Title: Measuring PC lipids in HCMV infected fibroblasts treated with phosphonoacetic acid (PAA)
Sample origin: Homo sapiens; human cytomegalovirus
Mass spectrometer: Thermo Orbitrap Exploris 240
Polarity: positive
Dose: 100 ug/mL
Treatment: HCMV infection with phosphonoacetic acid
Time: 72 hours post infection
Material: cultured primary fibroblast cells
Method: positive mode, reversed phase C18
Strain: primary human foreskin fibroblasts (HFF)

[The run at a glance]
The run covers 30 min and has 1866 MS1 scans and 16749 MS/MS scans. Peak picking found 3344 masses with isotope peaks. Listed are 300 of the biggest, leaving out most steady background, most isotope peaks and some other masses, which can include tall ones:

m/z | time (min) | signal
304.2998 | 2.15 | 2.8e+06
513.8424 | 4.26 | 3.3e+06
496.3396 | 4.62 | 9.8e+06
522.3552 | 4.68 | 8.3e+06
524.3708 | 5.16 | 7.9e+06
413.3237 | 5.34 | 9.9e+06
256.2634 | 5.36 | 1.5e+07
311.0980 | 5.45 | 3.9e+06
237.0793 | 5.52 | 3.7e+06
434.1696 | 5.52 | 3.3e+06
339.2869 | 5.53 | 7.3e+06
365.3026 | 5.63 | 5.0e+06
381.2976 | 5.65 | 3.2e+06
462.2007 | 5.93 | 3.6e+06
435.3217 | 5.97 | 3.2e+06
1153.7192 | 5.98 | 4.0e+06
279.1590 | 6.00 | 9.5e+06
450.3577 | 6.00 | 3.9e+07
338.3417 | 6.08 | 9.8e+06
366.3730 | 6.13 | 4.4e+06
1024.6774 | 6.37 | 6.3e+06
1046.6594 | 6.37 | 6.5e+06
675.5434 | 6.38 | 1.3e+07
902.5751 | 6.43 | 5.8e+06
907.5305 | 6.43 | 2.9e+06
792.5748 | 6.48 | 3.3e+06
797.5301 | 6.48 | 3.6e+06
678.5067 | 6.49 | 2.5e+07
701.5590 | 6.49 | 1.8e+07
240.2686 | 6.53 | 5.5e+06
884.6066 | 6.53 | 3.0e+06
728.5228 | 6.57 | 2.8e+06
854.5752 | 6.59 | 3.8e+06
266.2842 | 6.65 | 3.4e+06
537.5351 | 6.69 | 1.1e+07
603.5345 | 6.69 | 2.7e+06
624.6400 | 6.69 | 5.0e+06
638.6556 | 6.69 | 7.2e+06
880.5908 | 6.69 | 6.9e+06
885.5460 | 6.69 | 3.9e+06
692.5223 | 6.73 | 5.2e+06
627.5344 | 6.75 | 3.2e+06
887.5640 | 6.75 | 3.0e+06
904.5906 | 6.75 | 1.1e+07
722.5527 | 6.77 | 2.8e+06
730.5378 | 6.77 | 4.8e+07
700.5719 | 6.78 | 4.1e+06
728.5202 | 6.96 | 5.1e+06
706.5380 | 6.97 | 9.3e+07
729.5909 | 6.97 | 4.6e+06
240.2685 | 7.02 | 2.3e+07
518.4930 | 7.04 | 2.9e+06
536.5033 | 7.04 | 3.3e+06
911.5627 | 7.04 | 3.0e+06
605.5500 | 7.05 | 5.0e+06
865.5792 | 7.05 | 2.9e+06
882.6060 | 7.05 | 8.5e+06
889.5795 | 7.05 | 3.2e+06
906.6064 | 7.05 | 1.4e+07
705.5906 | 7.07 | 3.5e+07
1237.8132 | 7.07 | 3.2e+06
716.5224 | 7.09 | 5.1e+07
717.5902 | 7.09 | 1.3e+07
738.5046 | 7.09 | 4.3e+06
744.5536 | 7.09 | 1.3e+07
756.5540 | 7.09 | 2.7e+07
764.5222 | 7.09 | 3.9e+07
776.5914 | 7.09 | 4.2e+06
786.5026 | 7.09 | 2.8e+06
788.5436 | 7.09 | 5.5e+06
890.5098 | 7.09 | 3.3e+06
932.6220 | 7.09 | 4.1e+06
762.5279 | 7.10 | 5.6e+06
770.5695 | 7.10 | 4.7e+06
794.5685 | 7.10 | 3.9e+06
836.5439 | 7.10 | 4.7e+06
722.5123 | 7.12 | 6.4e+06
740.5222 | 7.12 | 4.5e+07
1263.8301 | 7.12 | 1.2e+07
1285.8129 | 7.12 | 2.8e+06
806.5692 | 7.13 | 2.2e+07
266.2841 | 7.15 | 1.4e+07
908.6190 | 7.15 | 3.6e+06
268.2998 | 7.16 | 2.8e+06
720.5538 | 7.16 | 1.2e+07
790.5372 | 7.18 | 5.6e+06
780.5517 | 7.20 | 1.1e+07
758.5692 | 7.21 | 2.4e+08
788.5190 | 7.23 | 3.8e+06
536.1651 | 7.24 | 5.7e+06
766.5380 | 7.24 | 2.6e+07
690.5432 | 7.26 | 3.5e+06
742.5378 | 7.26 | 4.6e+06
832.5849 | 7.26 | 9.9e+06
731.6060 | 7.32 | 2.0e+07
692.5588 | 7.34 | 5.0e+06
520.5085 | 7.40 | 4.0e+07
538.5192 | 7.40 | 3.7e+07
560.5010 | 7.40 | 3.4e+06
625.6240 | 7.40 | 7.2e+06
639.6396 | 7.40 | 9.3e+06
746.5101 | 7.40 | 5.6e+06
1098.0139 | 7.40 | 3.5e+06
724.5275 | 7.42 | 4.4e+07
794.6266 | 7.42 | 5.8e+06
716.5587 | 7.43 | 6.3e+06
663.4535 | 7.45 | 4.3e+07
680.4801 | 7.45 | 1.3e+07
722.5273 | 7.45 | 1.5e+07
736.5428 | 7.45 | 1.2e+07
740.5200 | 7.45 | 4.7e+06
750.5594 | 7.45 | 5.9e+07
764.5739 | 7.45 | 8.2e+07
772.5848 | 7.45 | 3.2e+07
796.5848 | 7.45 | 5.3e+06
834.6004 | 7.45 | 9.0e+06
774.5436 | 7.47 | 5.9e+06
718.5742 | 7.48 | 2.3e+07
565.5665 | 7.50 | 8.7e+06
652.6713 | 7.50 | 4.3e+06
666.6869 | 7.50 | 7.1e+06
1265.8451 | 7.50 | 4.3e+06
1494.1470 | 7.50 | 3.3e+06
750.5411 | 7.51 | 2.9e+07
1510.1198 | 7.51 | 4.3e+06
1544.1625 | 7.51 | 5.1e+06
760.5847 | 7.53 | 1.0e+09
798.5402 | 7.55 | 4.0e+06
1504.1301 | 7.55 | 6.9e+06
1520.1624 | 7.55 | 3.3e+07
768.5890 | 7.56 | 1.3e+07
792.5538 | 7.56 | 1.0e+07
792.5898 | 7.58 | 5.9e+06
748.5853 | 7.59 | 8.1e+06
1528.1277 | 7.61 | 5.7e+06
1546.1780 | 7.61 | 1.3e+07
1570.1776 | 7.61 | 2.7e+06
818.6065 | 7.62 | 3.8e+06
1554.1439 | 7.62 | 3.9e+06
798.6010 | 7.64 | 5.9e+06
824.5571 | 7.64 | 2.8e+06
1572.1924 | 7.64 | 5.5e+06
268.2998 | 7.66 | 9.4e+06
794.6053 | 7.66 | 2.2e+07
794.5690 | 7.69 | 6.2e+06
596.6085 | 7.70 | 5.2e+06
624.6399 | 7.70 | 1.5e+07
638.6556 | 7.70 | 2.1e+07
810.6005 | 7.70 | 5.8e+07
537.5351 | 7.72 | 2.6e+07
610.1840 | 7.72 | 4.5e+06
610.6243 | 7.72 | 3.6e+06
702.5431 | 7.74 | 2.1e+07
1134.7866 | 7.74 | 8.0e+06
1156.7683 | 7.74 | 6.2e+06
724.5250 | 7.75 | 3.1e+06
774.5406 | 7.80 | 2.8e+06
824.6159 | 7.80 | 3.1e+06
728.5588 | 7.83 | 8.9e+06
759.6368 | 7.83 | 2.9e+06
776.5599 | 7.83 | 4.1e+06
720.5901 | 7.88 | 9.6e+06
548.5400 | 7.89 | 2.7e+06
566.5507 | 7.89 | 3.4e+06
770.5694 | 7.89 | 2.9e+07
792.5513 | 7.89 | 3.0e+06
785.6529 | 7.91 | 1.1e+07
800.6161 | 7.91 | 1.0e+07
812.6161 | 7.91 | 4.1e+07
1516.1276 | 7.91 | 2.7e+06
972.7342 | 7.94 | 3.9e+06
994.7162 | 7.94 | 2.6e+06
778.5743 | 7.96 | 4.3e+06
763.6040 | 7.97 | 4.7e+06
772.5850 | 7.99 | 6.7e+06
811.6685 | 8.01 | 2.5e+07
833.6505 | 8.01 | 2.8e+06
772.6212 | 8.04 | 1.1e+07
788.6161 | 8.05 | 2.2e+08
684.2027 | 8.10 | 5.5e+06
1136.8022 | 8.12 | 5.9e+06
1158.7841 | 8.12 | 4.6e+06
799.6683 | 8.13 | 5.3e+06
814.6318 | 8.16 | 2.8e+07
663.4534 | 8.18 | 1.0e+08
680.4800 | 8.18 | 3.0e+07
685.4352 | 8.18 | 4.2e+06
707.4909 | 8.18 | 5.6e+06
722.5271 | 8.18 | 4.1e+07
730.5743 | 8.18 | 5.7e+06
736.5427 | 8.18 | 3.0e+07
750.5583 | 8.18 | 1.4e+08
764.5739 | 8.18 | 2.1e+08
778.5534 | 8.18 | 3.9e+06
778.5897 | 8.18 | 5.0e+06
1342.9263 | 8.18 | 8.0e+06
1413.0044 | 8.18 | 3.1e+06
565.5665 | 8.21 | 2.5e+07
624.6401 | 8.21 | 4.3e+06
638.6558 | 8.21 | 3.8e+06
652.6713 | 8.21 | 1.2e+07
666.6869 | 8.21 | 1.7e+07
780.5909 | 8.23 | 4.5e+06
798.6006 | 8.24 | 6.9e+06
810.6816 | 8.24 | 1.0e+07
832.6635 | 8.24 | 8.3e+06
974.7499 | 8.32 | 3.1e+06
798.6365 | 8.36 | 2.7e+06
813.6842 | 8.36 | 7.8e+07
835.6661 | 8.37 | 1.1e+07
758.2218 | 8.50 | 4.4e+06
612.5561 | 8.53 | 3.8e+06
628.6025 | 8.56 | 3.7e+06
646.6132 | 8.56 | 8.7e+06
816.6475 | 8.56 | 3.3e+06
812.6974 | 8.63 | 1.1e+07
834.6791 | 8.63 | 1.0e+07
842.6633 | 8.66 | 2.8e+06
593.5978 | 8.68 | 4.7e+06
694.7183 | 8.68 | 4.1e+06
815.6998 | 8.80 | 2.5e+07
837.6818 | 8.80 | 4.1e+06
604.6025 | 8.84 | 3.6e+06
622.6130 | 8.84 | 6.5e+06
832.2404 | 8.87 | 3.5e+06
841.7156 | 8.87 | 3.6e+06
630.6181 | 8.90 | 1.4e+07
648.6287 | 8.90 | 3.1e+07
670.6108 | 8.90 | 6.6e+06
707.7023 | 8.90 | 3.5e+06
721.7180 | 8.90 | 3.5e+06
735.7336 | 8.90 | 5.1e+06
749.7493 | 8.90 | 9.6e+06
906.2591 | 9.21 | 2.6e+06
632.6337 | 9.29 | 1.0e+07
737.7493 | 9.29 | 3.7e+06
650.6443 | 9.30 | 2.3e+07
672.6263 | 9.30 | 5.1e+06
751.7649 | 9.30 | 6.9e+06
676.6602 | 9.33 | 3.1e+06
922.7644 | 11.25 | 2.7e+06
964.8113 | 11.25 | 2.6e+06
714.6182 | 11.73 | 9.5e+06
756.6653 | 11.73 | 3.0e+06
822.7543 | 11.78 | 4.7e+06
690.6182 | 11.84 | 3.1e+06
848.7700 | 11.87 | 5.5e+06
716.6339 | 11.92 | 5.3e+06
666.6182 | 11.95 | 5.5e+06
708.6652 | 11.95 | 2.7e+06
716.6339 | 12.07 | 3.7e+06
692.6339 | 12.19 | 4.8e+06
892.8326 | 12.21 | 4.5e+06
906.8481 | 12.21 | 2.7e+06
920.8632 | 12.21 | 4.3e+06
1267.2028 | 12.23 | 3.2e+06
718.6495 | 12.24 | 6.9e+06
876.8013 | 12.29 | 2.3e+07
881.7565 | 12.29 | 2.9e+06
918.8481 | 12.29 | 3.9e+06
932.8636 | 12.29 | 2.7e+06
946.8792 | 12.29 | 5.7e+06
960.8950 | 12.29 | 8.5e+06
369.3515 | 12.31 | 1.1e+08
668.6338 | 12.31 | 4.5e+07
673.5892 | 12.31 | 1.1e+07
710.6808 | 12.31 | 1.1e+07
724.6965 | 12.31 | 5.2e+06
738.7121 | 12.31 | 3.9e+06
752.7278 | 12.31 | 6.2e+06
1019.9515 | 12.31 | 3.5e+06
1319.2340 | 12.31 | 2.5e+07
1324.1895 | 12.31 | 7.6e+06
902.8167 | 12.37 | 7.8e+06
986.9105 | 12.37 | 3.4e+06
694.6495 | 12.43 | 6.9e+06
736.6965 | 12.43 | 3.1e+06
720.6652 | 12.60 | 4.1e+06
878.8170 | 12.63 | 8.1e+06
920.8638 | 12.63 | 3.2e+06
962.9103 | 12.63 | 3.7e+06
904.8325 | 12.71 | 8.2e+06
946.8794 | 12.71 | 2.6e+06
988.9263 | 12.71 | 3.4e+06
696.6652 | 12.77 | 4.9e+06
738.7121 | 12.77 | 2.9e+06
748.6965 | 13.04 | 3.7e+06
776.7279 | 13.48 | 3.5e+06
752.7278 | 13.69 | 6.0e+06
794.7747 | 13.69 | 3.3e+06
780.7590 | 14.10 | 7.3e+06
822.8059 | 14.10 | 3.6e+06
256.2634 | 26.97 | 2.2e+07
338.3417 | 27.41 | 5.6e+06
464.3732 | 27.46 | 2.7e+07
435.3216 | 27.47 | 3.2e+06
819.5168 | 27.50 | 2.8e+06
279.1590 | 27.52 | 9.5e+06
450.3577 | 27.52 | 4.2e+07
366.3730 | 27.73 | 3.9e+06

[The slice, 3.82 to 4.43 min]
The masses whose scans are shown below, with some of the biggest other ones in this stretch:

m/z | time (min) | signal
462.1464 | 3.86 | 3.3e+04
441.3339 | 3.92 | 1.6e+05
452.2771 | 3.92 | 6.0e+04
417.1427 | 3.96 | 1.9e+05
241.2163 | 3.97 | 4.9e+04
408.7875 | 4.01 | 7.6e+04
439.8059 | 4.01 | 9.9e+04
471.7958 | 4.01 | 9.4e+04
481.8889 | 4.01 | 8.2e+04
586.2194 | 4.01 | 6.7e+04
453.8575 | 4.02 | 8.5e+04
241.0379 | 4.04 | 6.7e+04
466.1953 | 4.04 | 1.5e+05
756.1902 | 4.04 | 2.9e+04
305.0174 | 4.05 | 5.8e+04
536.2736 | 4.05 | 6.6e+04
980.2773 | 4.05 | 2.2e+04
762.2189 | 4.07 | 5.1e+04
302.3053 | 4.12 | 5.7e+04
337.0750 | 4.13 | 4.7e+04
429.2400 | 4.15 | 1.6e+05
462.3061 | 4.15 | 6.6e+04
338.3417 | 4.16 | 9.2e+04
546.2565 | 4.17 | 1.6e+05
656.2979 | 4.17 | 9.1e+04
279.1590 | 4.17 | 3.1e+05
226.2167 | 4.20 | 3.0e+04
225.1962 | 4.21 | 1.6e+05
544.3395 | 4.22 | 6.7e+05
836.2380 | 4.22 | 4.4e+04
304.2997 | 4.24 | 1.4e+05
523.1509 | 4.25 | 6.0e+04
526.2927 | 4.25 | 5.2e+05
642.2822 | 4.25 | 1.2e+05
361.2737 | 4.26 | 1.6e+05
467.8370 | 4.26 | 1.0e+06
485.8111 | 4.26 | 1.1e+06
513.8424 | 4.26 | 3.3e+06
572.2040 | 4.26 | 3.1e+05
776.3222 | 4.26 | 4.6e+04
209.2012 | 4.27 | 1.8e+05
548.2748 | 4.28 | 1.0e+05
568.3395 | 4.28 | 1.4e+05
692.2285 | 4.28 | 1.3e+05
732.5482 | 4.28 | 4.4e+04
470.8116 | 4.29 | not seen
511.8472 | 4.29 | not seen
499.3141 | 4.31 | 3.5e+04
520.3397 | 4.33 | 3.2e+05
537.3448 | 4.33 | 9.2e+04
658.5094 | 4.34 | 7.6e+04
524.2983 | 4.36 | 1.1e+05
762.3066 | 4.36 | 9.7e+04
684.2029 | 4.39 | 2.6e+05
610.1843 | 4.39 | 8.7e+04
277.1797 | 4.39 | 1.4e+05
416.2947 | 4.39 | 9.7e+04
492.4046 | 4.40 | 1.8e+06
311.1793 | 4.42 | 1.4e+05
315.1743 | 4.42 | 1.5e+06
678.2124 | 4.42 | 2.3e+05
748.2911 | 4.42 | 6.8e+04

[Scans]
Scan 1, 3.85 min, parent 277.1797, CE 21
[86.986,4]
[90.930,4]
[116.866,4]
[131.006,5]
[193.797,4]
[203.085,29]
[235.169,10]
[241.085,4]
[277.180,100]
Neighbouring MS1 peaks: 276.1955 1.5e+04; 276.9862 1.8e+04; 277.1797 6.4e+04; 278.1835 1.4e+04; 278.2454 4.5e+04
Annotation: Best ion formula, uncertain: C17H25O3+. A better scan would help confirm this.

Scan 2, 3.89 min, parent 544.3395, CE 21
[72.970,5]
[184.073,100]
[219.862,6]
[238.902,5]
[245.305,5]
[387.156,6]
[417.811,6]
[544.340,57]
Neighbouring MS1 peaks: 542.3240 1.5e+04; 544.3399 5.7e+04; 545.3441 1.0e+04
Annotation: Best ion formula, uncertain: C28H51NO7P+. Confidence 0.85.
Peak assignments: 544.340: C28H51NO7P+ (precursor) | 387.156: C18H28O7P+ | 184.073: C5H15NO4P+

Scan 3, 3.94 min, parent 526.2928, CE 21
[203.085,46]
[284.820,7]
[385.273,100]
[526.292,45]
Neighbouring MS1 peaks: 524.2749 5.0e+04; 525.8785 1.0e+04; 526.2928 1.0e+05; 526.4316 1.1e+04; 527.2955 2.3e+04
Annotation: Best ion formula, uncertain: C27H45NO7P+. Confidence 0.81.
Peak assignments: 526.292: C27H45NO7P+ (precursor) | 385.273: C25H37O3+ | 203.085: C16H11+

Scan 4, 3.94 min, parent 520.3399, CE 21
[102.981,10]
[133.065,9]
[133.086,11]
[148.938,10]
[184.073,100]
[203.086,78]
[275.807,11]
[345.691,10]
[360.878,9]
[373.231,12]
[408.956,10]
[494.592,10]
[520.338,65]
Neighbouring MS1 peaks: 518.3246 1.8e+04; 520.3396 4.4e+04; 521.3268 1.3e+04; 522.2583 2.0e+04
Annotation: A weak lead: LPC 18:2, C26H50NO7P, [M+H]+. Confidence 0.51.
Peak assignments: 520.338: C26H51NO7P+ (precursor) | 203.086: C16H11+ | 184.073: C5H15NO4P+ | 133.065: C9H9O+

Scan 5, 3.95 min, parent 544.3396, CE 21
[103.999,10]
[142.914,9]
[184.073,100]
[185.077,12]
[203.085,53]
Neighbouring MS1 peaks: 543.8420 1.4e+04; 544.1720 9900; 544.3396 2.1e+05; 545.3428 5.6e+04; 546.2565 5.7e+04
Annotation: Best ion formula, uncertain: C28H51NO7P+. Confidence 0.82.
Peak assignments: 203.085: C16H11+ | 184.073: C5H15NO4P+ | 103.999: C2H2NO4+

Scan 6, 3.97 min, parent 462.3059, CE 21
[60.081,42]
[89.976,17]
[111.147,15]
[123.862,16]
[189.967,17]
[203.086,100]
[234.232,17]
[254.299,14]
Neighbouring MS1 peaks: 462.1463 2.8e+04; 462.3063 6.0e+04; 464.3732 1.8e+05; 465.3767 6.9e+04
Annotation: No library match. Candidate ion formulas, none certain: C23H44NO8+, score 0.12.

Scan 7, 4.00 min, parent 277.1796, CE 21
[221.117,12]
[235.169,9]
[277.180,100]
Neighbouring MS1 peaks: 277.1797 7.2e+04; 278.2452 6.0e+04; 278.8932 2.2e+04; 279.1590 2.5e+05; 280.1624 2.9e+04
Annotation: The ion is C17H25O3+. A better scan would help confirm this. Confidence 0.95.
Peak assignments: 277.180: C17H25O3+ (precursor) | 235.169: C15H23O2+ | 221.117: C13H17O3+

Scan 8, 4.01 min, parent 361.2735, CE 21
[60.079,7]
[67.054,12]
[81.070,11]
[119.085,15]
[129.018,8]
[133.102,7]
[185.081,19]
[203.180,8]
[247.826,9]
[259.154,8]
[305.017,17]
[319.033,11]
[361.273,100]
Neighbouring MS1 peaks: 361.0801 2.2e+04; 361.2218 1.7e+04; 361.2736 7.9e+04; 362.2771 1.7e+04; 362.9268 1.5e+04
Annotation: Best ion formula, uncertain: C23H37O3+.

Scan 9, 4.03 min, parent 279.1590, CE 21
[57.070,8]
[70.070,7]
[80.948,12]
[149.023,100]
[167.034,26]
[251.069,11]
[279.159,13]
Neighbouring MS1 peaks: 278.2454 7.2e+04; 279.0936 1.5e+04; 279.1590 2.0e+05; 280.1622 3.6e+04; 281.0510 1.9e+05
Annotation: [M+H]+ of C16H22O4; best candidate, uncertain: MEHP, CCCCC(CC)COC(=O)c1ccccc1C(=O)O. Confidence 0.65.
Peak assignments: 279.159: C16H23O4+ (precursor) | 167.034: C8H7O4+ | 149.023: C8H5O3+ | 57.070: C4H9+
Ranked candidates for C16H22O4 [M+H]+: MEHP, CCCCC(CC)COC(=O)c1ccccc1C(=O)O 0.65 | Octyl hydrogen phthalate, CCCCCCCCOC(=O)c1ccccc1C(=O)O 0.04 | other 0.31

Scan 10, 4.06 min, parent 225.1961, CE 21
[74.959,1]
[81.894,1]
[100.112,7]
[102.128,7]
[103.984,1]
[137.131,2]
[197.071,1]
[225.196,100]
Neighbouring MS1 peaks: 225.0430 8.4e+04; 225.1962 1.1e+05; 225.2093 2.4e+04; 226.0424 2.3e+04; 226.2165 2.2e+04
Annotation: [M+H]+ of C13H24N2O; best candidate, uncertain: Dicyclohexylurea, O=C(NC1CCCCC1)NC1CCCCC1. Confidence 0.52. The spectrum may be mixed.
Peak assignments: 225.196: C13H25N2O+ (precursor) | 102.128: C6H16N+ | 100.112: C6H14N+
Ranked candidates for C13H24N2O [M+H]+: Dicyclohexylurea, O=C(NC1CCCCC1)NC1CCCCC1 0.52 | other 0.48

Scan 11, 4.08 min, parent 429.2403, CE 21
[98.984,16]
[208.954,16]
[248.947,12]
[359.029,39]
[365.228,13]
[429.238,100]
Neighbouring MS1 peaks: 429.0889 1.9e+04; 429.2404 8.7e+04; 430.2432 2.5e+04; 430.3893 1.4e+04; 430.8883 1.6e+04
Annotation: Reads as siloxane background ion. A better scan would help confirm this. Confidence 0.93.

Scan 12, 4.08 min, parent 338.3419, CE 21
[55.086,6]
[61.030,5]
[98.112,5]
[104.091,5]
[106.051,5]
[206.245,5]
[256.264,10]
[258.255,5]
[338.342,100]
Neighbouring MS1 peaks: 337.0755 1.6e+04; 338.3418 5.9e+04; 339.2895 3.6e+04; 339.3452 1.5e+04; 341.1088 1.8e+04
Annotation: Best ion formula, uncertain: C22H44NO+. A better scan would help confirm this.

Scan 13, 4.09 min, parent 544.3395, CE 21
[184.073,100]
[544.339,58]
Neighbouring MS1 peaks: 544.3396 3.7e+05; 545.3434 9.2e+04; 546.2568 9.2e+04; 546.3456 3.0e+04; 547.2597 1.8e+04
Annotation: A weak lead: LPC 20:4, C28H50NO7P, [M+H]+. Confidence 0.54.
Peak assignments: 544.339: C28H51NO7P+ (precursor) | 184.073: C5H15NO4P+

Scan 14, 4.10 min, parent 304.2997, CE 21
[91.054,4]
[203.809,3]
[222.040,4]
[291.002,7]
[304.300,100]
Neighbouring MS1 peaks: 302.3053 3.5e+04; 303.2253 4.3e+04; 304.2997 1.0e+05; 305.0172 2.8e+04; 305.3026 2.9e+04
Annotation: Best ion formula, uncertain: C21H38N+.

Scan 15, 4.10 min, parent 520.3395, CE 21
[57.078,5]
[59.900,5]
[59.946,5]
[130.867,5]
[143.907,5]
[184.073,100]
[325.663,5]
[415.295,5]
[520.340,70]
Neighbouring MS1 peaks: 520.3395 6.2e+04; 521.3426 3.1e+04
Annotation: Probably LPC 18:2, C26H50NO7P, as [M+H]+. Confidence 0.74.
Peak assignments: 520.340: C26H51NO7P+ (precursor) | 184.073: C5H15NO4P+

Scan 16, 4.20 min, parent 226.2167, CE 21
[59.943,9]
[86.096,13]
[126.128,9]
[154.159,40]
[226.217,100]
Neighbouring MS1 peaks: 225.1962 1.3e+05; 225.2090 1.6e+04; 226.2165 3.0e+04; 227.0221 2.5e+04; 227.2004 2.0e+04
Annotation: Best ion formula, uncertain: C14H28NO+. Confidence 0.68.
Peak assignments: 226.217: C14H28NO+ (precursor) | 154.159: C10H20N+ | 126.128: C8H16N+ | 86.096: C5H12N+

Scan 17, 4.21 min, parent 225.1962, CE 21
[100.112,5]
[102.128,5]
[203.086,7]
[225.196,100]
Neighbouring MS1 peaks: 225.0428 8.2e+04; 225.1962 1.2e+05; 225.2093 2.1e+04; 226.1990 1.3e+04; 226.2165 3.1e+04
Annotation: Best ion formula, uncertain: C13H25N2O+. Confidence 0.72.
Peak assignments: 225.196: C13H25N2O+ (precursor) | 102.128: C6H16N+ | 100.112: C6H14N+
Ranked candidates for C13H24N2O [M+H]+: Dicyclohexylurea, O=C(NC1CCCCC1)NC1CCCCC1 0.21 | other 0.79

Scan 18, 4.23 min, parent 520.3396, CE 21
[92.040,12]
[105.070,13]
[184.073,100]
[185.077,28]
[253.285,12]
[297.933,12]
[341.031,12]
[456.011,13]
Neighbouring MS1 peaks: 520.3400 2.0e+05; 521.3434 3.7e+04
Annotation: Probably LPC 18:2, C26H50NO7P, as [M+H]+. Confidence 0.82.
Peak assignments: 184.073: C5H15NO4P+ | 105.070: C8H9+

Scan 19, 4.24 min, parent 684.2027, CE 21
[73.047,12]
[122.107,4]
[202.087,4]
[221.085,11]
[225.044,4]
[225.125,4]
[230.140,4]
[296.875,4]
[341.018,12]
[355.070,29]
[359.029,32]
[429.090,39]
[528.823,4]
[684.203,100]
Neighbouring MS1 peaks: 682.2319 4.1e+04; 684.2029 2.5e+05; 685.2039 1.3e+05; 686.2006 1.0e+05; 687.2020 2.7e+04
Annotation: Reads as siloxane background ion. Confidence 0.95.

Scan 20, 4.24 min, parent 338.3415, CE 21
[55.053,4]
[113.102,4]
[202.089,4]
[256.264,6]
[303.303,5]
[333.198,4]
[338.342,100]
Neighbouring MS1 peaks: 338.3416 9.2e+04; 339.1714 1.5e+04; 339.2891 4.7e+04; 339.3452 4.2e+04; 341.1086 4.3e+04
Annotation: Best ion formula, uncertain: C22H44NO+.

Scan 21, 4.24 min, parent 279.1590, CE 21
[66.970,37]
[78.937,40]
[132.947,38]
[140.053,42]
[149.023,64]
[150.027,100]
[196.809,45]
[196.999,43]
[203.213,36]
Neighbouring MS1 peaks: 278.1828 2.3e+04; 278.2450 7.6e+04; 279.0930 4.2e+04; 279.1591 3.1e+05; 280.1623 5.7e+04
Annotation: The ion is C16H23O4+. A better scan would help confirm this. Some main peaks are unassigned, so the spectrum may be mixed.

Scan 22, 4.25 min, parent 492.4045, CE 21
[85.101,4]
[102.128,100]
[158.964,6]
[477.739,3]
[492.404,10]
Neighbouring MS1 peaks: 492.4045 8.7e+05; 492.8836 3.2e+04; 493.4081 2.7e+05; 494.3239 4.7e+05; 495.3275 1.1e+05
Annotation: [M+H]+ of C30H53NO4; a weak lead is CCCCCCNC(=O)CCC(C)C1CCC2C3C(O)CC4CC(O)CCC4(C)C3CC(O)C12C or something close to it. Confidence 0.61.
Peak assignments: 492.404: C30H54NO4+ (precursor) | 102.128: C6H16N+ | 85.101: C6H13+
Ranked candidates for C30H53NO4 [M+H]+: CCCCCCNC(=O)CCC(C)C1CCC2C3C(O)CC4CC(O)CCC4(C)C3CC(O)C12C 0.24 | CCCCCCNC(=O)CCC(C)C1CCC2C3C(O)C(O)C4CC(O)CCC4(C)C3CCC12C (in silico) 0.04 | other 0.72

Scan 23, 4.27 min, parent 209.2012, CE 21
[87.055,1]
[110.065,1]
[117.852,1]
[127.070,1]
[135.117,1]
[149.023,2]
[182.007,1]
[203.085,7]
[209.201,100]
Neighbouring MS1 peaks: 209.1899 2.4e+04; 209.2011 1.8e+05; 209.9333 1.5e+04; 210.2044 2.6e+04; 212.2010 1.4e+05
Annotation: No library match. No confident formula.

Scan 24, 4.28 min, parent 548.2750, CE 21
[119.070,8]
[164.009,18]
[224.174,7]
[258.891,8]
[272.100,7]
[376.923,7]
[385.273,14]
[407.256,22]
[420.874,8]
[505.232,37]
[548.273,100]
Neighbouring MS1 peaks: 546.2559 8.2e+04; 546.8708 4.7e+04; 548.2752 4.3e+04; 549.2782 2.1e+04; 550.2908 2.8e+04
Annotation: A weak lead: LPE 22:6, C27H44NO7P, [M+Na]+. Confidence 0.64.
Peak assignments: 548.273: C27H44NNaO7P+ (precursor) | 505.232: C25H39NaO7P+ | 385.273: C25H37O3+ | 164.009: C2H8NNaO4P+ | 119.070: C5H11O3+

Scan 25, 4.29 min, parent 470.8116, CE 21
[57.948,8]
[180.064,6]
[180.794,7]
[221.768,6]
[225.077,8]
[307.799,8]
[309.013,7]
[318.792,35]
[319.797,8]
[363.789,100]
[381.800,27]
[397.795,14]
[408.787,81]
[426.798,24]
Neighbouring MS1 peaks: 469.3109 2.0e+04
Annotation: Reads as inorganic or metal-containing ion. Confidence 0.65.

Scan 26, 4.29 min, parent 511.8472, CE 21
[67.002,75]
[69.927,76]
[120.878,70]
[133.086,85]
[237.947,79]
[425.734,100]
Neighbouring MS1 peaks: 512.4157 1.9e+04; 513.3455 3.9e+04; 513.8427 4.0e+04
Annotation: Reads as inorganic or metal-containing ion. Confidence 0.65.

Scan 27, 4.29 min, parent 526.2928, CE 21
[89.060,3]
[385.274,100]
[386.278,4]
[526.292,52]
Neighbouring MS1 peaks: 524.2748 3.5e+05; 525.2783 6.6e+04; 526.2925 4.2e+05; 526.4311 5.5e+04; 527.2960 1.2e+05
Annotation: Comes out with scan 24, and together they fit one molecule, C27H44NO7P, as [M+Na]+ there and [M+H]+ here. Lipid: LPE 22:6 (C27H44NO7P, [M+H]+). The chain is known only by its carbons and double bonds.
Peak assignments: 526.292: C27H45NO7P+ (precursor) | 385.274: C25H37O3+

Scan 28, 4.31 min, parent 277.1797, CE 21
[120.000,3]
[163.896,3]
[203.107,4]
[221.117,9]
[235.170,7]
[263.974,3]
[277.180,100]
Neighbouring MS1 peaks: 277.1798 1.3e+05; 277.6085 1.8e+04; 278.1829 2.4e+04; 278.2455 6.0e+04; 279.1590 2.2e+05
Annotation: The ion is C17H25O3+. Confidence 0.95.
Peak assignments: 277.180: C17H25O3+ (precursor) | 235.170: C15H23O2+ | 221.117: C13H17O3+ | 203.107: C13H15O2+

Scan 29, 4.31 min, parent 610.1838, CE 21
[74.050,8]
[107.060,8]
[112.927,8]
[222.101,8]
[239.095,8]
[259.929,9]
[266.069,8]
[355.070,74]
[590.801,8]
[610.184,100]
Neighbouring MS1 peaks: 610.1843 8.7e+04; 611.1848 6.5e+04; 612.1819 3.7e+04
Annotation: Reads as siloxane background ion. A better scan would help confirm this. Confidence 0.93.

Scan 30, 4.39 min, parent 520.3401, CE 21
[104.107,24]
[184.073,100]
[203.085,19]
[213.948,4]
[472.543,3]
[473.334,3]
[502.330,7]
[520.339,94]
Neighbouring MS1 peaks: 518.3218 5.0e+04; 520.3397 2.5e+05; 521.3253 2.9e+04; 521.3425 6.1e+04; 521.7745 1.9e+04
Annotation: lysophosphatidylcholine; LPC 18:2; C26H50NO7P; [M+H]+. Double-bond position and branching are not determined.
Peak assignments: 520.339: C26H51NO7P+ (precursor) | 502.330: C26H49NO6P+ | 203.085: C16H11+ | 184.073: C5H15NO4P+ | 104.107: C5H14NO+

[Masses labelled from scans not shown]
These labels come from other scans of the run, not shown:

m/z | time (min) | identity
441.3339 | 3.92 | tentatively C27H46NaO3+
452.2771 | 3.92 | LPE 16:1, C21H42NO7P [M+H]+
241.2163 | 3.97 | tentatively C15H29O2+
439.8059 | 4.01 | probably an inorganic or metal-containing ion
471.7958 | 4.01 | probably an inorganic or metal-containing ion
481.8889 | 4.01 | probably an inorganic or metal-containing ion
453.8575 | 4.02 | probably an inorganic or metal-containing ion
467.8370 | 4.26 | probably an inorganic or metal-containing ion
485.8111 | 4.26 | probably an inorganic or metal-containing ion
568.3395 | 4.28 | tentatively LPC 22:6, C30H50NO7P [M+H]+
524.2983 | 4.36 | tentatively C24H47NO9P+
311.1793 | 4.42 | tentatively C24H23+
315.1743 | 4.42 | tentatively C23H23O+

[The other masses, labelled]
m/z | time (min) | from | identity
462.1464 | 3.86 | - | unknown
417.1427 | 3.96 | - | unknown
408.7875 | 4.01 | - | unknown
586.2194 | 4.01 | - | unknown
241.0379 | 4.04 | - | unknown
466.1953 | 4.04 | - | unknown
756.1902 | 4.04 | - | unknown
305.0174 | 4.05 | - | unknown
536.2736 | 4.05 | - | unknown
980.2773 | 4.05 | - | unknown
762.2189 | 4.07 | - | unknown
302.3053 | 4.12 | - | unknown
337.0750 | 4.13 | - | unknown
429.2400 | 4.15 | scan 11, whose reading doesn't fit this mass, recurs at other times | unknown (perhaps background, or a peak's tail)
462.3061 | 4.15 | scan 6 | unknown
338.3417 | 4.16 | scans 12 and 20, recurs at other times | tentatively C22H44NO+ (perhaps background, or a peak's tail)
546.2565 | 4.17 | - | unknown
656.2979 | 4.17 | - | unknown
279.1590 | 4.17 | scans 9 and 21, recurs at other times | tentatively MEHP, C16H22O4 [M+H]+, usually a lab contaminant (perhaps background, or a peak's tail)
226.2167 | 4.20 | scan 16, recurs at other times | tentatively C14H28NO+ (perhaps background, or a peak's tail)
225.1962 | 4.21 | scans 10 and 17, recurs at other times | tentatively Dicyclohexylurea, C13H24N2O [M+H]+ (the spectrum may be mixed), usually a lab contaminant (perhaps background, or a peak's tail)
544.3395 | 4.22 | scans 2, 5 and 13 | tentatively LPC 20:4, C28H50NO7P [M+H]+
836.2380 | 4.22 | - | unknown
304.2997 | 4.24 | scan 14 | tentatively C21H38N+
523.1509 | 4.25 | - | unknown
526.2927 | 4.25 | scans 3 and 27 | LPE 22:6, C27H44NO7P [M+H]+
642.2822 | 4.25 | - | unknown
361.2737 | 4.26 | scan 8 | tentatively C23H37O3+
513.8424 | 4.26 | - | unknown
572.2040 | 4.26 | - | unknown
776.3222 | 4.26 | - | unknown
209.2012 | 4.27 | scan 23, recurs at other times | unknown (perhaps background, or a peak's tail)
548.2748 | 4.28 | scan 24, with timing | probably [M+Na]+ of the molecule that gives 526.2927 (LPE 22:6)
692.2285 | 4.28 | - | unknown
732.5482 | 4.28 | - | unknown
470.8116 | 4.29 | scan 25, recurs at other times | probably an inorganic or metal-containing ion (not in the survey scan, so doubtful) (perhaps background, or a peak's tail)
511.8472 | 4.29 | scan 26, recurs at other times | probably an inorganic or metal-containing ion (not in the survey scan, so doubtful) (perhaps background, or a peak's tail)
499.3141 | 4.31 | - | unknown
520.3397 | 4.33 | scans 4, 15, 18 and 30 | likely LPC 18:2, C26H50NO7P [M+H]+
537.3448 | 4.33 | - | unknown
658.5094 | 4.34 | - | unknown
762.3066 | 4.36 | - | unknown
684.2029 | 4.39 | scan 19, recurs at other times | probably a siloxane background ion (perhaps background, or a peak's tail)
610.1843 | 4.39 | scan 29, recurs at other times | probably a siloxane background ion (perhaps background, or a peak's tail)
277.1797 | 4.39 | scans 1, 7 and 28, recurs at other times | tentatively C17H25O3+ (perhaps background, or a peak's tail)
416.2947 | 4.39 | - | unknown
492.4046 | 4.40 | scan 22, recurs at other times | tentatively CCCCCCNC(=O)CCC(C)C1CCC2C3C(O)CC4CC(O)CCC4(C)C3CC(O)C12C or an isomer, C30H53NO4 [M+H]+ (perhaps background, or a peak's tail)
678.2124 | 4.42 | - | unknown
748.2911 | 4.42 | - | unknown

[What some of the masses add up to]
- At 4.25 min, 2 masses probably come from one molecule, LPE 22:6 (C27H44NO7P): 526.2927 [M+H]+ and 548.2748 [M+Na]+.